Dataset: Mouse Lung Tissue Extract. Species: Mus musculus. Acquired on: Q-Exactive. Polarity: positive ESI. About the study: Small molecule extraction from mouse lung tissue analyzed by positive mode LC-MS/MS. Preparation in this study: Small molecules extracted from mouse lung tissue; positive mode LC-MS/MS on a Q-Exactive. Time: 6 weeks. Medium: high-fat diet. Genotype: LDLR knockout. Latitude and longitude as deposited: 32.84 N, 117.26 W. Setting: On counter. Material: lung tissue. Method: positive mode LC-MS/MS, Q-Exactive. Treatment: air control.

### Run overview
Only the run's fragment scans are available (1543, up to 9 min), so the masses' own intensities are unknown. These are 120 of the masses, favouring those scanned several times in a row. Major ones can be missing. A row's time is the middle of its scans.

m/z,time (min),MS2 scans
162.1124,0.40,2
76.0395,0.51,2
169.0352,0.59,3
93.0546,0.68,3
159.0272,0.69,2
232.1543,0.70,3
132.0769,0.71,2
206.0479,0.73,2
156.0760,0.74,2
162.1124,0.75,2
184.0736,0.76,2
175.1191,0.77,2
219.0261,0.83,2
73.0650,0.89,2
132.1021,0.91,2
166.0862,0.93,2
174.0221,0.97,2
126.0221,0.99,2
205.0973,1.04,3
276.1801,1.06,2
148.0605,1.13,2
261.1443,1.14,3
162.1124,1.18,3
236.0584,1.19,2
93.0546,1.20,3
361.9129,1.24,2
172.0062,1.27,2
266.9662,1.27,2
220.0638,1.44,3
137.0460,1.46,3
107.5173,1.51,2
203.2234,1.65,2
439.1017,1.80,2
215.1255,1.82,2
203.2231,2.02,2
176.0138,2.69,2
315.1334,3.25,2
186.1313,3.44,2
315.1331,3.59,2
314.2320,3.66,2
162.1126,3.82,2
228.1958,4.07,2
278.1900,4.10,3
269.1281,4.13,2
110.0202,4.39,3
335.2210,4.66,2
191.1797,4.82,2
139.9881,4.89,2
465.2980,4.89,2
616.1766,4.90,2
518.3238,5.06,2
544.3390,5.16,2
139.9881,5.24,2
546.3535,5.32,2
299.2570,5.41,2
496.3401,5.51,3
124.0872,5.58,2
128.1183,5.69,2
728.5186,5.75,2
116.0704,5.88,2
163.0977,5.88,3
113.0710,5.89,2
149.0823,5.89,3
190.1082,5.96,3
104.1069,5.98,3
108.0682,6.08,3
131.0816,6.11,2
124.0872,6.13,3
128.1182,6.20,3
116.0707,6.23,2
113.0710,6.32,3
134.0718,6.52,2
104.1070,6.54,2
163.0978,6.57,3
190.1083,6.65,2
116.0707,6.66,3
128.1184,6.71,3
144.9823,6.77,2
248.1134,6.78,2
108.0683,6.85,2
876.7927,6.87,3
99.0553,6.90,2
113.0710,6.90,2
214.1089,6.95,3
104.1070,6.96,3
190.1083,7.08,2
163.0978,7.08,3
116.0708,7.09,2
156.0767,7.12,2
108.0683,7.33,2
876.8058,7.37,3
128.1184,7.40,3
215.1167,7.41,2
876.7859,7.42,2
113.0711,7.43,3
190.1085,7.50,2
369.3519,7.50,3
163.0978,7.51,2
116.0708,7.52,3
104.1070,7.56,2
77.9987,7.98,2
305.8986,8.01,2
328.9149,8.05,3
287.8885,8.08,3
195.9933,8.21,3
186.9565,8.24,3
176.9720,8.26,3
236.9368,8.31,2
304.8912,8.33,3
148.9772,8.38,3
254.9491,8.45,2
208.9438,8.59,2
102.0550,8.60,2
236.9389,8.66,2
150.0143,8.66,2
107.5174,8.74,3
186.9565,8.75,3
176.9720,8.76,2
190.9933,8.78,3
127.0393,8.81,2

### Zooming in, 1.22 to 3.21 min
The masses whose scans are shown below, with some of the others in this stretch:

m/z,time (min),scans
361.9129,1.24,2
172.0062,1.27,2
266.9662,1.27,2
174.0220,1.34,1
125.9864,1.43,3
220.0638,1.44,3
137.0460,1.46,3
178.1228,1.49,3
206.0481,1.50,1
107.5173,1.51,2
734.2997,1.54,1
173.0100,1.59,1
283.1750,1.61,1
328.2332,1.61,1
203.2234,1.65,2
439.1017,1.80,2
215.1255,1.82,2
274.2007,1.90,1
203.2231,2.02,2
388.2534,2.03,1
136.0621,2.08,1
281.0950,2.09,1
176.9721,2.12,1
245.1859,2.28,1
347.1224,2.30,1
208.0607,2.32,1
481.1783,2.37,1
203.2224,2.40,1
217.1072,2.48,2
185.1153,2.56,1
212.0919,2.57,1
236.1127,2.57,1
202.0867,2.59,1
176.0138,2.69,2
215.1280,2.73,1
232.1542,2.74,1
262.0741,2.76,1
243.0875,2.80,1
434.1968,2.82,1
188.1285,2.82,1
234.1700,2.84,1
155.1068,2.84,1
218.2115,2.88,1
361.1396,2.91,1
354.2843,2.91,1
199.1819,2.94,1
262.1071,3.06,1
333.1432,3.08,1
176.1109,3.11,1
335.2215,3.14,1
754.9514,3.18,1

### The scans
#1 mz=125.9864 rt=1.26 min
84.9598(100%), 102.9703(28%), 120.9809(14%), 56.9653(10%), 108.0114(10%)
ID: Likely calcium adduct ion: CaC3H4NO2+.

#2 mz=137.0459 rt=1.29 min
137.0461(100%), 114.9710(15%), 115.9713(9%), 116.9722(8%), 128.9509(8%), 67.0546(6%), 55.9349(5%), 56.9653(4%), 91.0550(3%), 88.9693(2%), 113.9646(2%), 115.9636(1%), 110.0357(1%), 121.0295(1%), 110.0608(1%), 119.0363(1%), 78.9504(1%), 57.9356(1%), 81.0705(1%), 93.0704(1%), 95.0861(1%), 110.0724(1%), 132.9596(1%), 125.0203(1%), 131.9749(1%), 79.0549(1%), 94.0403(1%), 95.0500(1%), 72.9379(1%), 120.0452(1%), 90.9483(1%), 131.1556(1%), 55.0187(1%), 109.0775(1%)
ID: Tentative composition C5H5N4O+.

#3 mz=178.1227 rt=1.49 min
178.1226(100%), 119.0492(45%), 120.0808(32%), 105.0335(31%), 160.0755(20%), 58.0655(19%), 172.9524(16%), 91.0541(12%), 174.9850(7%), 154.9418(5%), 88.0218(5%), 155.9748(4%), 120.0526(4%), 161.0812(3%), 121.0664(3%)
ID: Ion formula C11H16NO+; adduct and structure open.
Possible structures for C11H16NO [M]+ (probability): 0.27 trimethyl(phenacyl)azanium, C[N+](C)(C)CC(=O)c1ccccc1; 0.73 something else
Fragment ions: 178.1226: C11H16NO+ (precursor); 120.0808: C8H10N+ (loss of C3H6O); 119.0492: C8H7O+ (loss of C3H9N); 105.0335: C7H5O+ (loss of C4H11N); 91.0541: C7H7+ (loss of C4H9NO); 58.0655: C3H8N+

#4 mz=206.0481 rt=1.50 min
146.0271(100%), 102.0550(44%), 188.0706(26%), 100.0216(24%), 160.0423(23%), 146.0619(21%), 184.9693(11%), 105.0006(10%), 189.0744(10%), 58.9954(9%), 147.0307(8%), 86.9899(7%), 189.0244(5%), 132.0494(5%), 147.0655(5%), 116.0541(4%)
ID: Likely formula C7H11NO4S ([M+H]+, ion C7H12NO4S+). Likely class: Carboxylic acids and derivatives.
Possible structures for C7H11NO4S [M+H]+ (probability): 0.08 CC1(CC(=O)O)NC(C(=O)O)CS1 (in silico); 0.04 COC(=O)C1(C)NC(C(=O)O)CS1 (in silico); 0.88 something else
Fragment ions: 160.0423: C6H10NO2S+ (loss of CH2O2); 146.0271: C5H8NO2S+ (loss of C2H4O2); 116.0541: C5H10NS+ (loss of C2H2O4); 105.0006: C3H5O2S+; 102.0550: C4H8NO2+; 100.0216: C4H6NS+; 86.9899: C3H3OS+; 58.9954: C2H3S+

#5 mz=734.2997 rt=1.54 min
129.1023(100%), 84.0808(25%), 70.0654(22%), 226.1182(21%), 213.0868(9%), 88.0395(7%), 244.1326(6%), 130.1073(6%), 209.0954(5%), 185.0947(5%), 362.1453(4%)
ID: Ion formula C29H48N7O13S+; adduct and structure open. Likely class: Polypeptides.
Fragment ions: 226.1182: C10H16N3O3+; 213.0868: C9H13N2O4+; 129.1023: C6H13N2O+; 88.0395: C3H6NO2+; 84.0808: C5H10N+; 70.0654: C4H8N+

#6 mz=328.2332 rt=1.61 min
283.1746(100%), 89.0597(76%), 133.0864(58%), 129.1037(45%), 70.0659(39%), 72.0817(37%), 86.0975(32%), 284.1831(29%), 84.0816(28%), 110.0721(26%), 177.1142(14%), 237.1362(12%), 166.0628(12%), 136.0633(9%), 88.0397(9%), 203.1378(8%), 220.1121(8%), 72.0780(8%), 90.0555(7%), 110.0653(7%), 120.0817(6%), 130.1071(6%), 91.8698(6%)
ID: Neutral losses: C2H7N to 283.1746. Small ions: 120.0817 C8H10N+, 90.0555 C3H8NO2+, 89.0597 C4H9O2+, 88.0397 C3H6NO2+, 86.0975 C5H12N+, 84.0816 C5H10N+, 72.0817 C4H10N+, 70.0659 C4H8N+.

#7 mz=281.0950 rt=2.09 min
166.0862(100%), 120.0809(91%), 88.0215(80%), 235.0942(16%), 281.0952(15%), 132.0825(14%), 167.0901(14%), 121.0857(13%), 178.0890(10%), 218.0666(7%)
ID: [M+H]+ of C13H16N2O3S; a weak lead is 3-phenyl-2-(1,3-thiazolidine-4-carbonylamino)propanoic acid, O=C(O)C(Cc1ccccc1)NC(=O)C1CSCN1 or something close to it. Likely class: Carboxylic acids and derivatives.
Fragment ions: 281.0952: C13H17N2O3S+ (precursor); 166.0862: C9H12NO2+; 120.0809: C8H10N+; 88.0215: C3H6NS+

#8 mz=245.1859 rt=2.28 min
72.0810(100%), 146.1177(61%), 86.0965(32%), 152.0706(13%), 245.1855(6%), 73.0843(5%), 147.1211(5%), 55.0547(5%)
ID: Likely formula C12H24N2O3 ([M+H]+, ion C12H25N2O3+). Likely class: Carboxylic acids and derivatives.
Fragment ions: 245.1855: C12H25N2O3+ (precursor); 146.1177: C7H16NO2+ (loss of C5H9NO); 86.0965: C5H12N+; 72.0810: C4H10N+; 55.0547: C4H7+

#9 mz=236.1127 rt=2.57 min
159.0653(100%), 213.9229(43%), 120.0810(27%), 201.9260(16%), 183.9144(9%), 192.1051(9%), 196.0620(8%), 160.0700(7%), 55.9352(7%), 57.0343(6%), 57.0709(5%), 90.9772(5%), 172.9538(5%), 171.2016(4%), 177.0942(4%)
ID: Ion formula C9H18NO6+; adduct and structure open.
Fragment ions: 159.0653: C7H11O4+ (loss of C2H7NO2); 57.0709: C4H9+; 57.0343: C3H5O+

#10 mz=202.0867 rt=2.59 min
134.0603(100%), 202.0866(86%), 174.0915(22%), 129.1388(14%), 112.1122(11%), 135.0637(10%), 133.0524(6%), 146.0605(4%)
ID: Ion formula C12H12NO2+; adduct and structure open.
Fragment ions: 202.0866: C12H12NO2+ (precursor); 174.0915: C11H12NO+ (loss of CO); 146.0605: C9H8NO+ (loss of C3H4O); 134.0603: C8H8NO+ (loss of C4H4O)

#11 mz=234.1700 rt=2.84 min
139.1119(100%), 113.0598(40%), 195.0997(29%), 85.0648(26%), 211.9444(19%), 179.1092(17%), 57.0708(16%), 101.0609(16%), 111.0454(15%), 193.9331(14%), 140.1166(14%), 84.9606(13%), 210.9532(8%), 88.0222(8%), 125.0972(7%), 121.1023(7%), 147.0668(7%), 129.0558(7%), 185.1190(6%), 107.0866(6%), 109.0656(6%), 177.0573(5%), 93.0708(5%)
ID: Likely formula C11H20O4 ([M+NH4]+, ion C11H24NO4+).
Fragment ions: 139.1119: C9H15O+; 125.0972: C8H13O+; 121.1023: C9H13+; 113.0598: C6H9O2+; 109.0656: C7H9O+; 107.0866: C8H11+; 101.0609: C5H9O2+; 93.0708: C7H9+; 85.0648: C5H9O+; 57.0708: C4H9+

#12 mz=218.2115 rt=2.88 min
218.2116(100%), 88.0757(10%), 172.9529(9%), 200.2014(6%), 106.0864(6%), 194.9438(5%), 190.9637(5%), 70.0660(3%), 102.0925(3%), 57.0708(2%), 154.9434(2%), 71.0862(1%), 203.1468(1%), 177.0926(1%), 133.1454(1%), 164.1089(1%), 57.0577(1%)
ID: Ion formula C12H28NO2+; adduct and structure open.
Fragment ions: 218.2116: C12H28NO2+ (precursor); 200.2014: C12H26NO+ (loss of H2O); 71.0862: C5H11+; 57.0708: C4H9+

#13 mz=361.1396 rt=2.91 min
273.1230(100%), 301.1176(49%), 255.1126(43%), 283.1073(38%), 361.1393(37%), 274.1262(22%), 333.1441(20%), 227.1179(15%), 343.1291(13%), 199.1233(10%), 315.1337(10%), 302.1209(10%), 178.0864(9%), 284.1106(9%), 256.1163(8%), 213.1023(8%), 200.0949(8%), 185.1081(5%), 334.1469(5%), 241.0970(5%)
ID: Likely formula C18H20N2O6 ([M+H]+, ion C18H21N2O6+).
Possible structures for C18H20N2O6 [M+H]+ (probability): 0.09 CC1=C(CCC(=O)O)C(=Cc2[nH]c(C=O)c(C)c2CCC(=O)O)NC1=O (in silico); 0.03 Cc1c(-c2[nH]c(C=O)c(CCC(=O)O)c2C)[nH]c(C=O)c1CCC(=O)O (in silico); 0.03 Cc1c(C=O)[nH]c(-c2[nH]c(C=O)c(C)c2CCC(=O)O)c1CCC(=O)O (in silico); 0.85 something else
Fragment ions: 361.1393: C18H21N2O6+ (precursor); 343.1291: C18H19N2O5+ (loss of H2O); 333.1441: C17H21N2O5+ (loss of CO); 315.1337: C17H19N2O4+ (loss of CH2O2); 301.1176: C16H17N2O4+ (loss of C2H4O2); 283.1073: C16H15N2O3+ (loss of C2H6O3); 273.1230: C15H17N2O3+ (loss of C3H4O3); 255.1126: C15H15N2O2+; 241.0970: C14H13N2O2+; 227.1179: C14H15N2O+; 213.1023: C13H13N2O+; 199.1233: C13H15N2+; 185.1081: C12H13N2+; 178.0864: C10H12NO2+

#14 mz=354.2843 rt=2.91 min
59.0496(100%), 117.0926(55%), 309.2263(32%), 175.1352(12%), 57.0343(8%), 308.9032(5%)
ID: Likely formula C17H36O6 ([M+NH4]+, ion C17H40NO6+). Likely class: Organooxygen compounds.
Possible structures for C17H36O6 [M+NH4]+ (probability): 0.46 CCOCC(C)OCC(C)OCC(C)OCC(C)OCC(C)O; 0.29 CCOC(C)COC(C)COC(C)COC(C)COC(C)CO; 0.25 something else
Fragment ions: 309.2263: C15H33O6+ (loss of C2H7N); 175.1352: C12H17N+•; 59.0496: C3H7O+; 57.0343: C3H5O+

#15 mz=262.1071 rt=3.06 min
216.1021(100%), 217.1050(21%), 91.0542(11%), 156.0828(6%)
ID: Likely formula C14H15NO4 ([M+H]+, ion C14H16NO4+).
Fragment ions: 216.1021: C13H14NO2+ (loss of CH2O2); 91.0542: C7H7+

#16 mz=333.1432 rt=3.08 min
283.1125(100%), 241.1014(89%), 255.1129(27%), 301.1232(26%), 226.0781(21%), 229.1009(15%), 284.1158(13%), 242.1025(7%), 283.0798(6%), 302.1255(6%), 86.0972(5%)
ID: Tentative composition C17H21N2O5+. A better scan would help confirm this. Some main peaks are unassigned, so the spectrum may be mixed.

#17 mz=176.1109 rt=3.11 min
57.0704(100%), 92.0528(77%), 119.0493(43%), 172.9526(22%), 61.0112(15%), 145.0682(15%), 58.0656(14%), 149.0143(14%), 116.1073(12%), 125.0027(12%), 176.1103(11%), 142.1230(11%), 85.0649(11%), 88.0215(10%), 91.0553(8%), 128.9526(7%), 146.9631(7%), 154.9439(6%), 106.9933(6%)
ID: Likely formula C8H17NOS ([M+H]+, ion C8H18NOS+).
Possible structures for C8H17NOS [M+H]+ (probability): 0.09 N-methyl-N-(2-sulfanylethyl)pentanamide, CCCCC(=O)N(C)CCS; 0.05 CCC(C)C(=O)N(C)CCS (in silico); 0.86 something else
Fragment ions: 176.1103: C8H18NOS+ (precursor); 145.0682: C7H13OS+ (loss of CH5N); 142.1230: C8H16NO+ (loss of H2S); 116.1073: C6H14NO+ (loss of C2H4S); 92.0528: C3H10NS+ (loss of C5H8O); 91.0553: C7H7+; 88.0215: C3H6NS+ (loss of C5H12O); 85.0649: C5H9O+ (loss of C3H9NS); 61.0112: C2H5S+; 58.0656: C3H8N+; 57.0704: C4H9+

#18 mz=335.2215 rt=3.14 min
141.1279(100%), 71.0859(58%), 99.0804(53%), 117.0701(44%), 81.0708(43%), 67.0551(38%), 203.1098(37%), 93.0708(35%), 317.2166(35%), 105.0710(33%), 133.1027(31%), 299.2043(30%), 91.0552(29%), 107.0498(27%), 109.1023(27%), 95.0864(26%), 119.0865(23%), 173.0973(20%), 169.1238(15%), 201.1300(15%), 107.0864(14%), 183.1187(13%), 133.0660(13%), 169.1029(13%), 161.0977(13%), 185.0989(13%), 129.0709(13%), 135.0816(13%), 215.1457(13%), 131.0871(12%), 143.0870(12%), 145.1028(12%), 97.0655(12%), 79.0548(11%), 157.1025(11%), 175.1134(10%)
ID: Ion formula C20H31O4+; adduct and structure open.
Fragment ions: 173.0973: C12H13O+; 141.1279: C9H17O+; 135.0816: C9H11O+; 133.0660: C9H9O+; 129.0709: C10H9+; 119.0865: C9H11+; 117.0701: C9H9+; 109.1023: C8H13+; 107.0864: C8H11+; 107.0498: C7H7O+; 105.0710: C8H9+; 99.0804: C6H11O+; 97.0655: C6H9O+; 95.0864: C7H11+; 93.0708: C7H9+; 91.0552: C7H7+; 81.0708: C6H9+; 79.0548: C6H7+; 71.0859: C5H11+; 67.0551: C5H7+

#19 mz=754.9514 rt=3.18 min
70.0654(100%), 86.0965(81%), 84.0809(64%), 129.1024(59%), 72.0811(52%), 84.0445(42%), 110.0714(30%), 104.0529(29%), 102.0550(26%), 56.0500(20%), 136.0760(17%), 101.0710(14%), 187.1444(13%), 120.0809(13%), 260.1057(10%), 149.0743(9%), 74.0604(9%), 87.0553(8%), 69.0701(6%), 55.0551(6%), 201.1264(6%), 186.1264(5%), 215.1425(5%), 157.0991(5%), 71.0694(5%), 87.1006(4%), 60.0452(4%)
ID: Small ions: 120.0809 C8H10N+, 102.0550 C4H8NO2+, 101.0710 C4H9N2O+, 87.0553 C3H7N2O+, 86.0965 C5H12N+, 84.0809 C5H10N+, 84.0445 C4H6NO+, 74.0604 C3H8NO+, 72.0811 C4H10N+, 70.0654 C4H8N+, 69.0701 C5H9+, 56.0500 C3H6N+, 55.0551 C4H7+.

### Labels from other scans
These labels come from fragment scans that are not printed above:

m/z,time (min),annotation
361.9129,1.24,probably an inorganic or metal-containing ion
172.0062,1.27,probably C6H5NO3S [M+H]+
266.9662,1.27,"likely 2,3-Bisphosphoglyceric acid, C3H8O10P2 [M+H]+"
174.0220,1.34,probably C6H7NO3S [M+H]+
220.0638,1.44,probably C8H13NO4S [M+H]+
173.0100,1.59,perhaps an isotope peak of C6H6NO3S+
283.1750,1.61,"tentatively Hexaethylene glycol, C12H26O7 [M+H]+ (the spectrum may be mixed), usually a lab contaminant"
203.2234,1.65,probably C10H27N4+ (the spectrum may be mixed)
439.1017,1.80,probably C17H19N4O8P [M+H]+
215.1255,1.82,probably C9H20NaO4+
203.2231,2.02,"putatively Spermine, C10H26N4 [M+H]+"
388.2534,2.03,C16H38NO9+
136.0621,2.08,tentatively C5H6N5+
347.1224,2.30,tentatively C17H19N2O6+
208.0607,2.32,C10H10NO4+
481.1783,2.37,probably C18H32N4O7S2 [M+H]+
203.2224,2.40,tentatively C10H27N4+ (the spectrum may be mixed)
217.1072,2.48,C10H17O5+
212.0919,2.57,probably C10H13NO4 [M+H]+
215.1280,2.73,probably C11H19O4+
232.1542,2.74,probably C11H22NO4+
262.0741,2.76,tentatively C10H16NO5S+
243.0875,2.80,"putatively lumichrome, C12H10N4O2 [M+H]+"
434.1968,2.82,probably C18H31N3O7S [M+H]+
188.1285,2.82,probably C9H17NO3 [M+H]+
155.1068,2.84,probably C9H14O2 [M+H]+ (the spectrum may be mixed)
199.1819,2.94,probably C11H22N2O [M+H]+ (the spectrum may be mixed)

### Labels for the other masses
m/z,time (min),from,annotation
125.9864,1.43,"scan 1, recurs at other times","probably a calcium adduct ion (perhaps background, or a peak's tail)"
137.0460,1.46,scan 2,tentatively C5H5N4O+
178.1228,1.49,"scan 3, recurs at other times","C11H16NO+ (perhaps background, or a peak's tail)"
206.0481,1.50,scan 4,probably C7H11NO4S [M+H]+
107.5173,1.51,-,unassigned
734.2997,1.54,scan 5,C29H48N7O13S+
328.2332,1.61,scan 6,unassigned
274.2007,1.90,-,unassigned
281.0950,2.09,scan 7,"tentatively 3-phenyl-2-(1,3-thiazolidine-4-carbonylamino)propanoic acid or an isomer, C13H16N2O3S [M+H]+"
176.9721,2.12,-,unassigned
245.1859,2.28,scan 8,probably C12H24N2O3 [M+H]+
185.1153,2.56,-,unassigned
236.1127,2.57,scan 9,C9H18NO6+
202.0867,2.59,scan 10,C12H12NO2+
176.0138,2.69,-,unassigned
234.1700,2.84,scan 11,probably C11H20O4 [M+NH4]+
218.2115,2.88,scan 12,C12H28NO2+
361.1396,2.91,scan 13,probably C18H20N2O6 [M+H]+
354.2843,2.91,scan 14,probably C17H36O6 [M+NH4]+
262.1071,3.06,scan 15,probably C14H15NO4 [M+H]+
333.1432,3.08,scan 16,tentatively C17H21N2O5+ (the spectrum may be mixed)
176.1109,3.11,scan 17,probably C8H17NOS [M+H]+
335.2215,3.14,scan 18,C20H31O4+
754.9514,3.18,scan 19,unassigned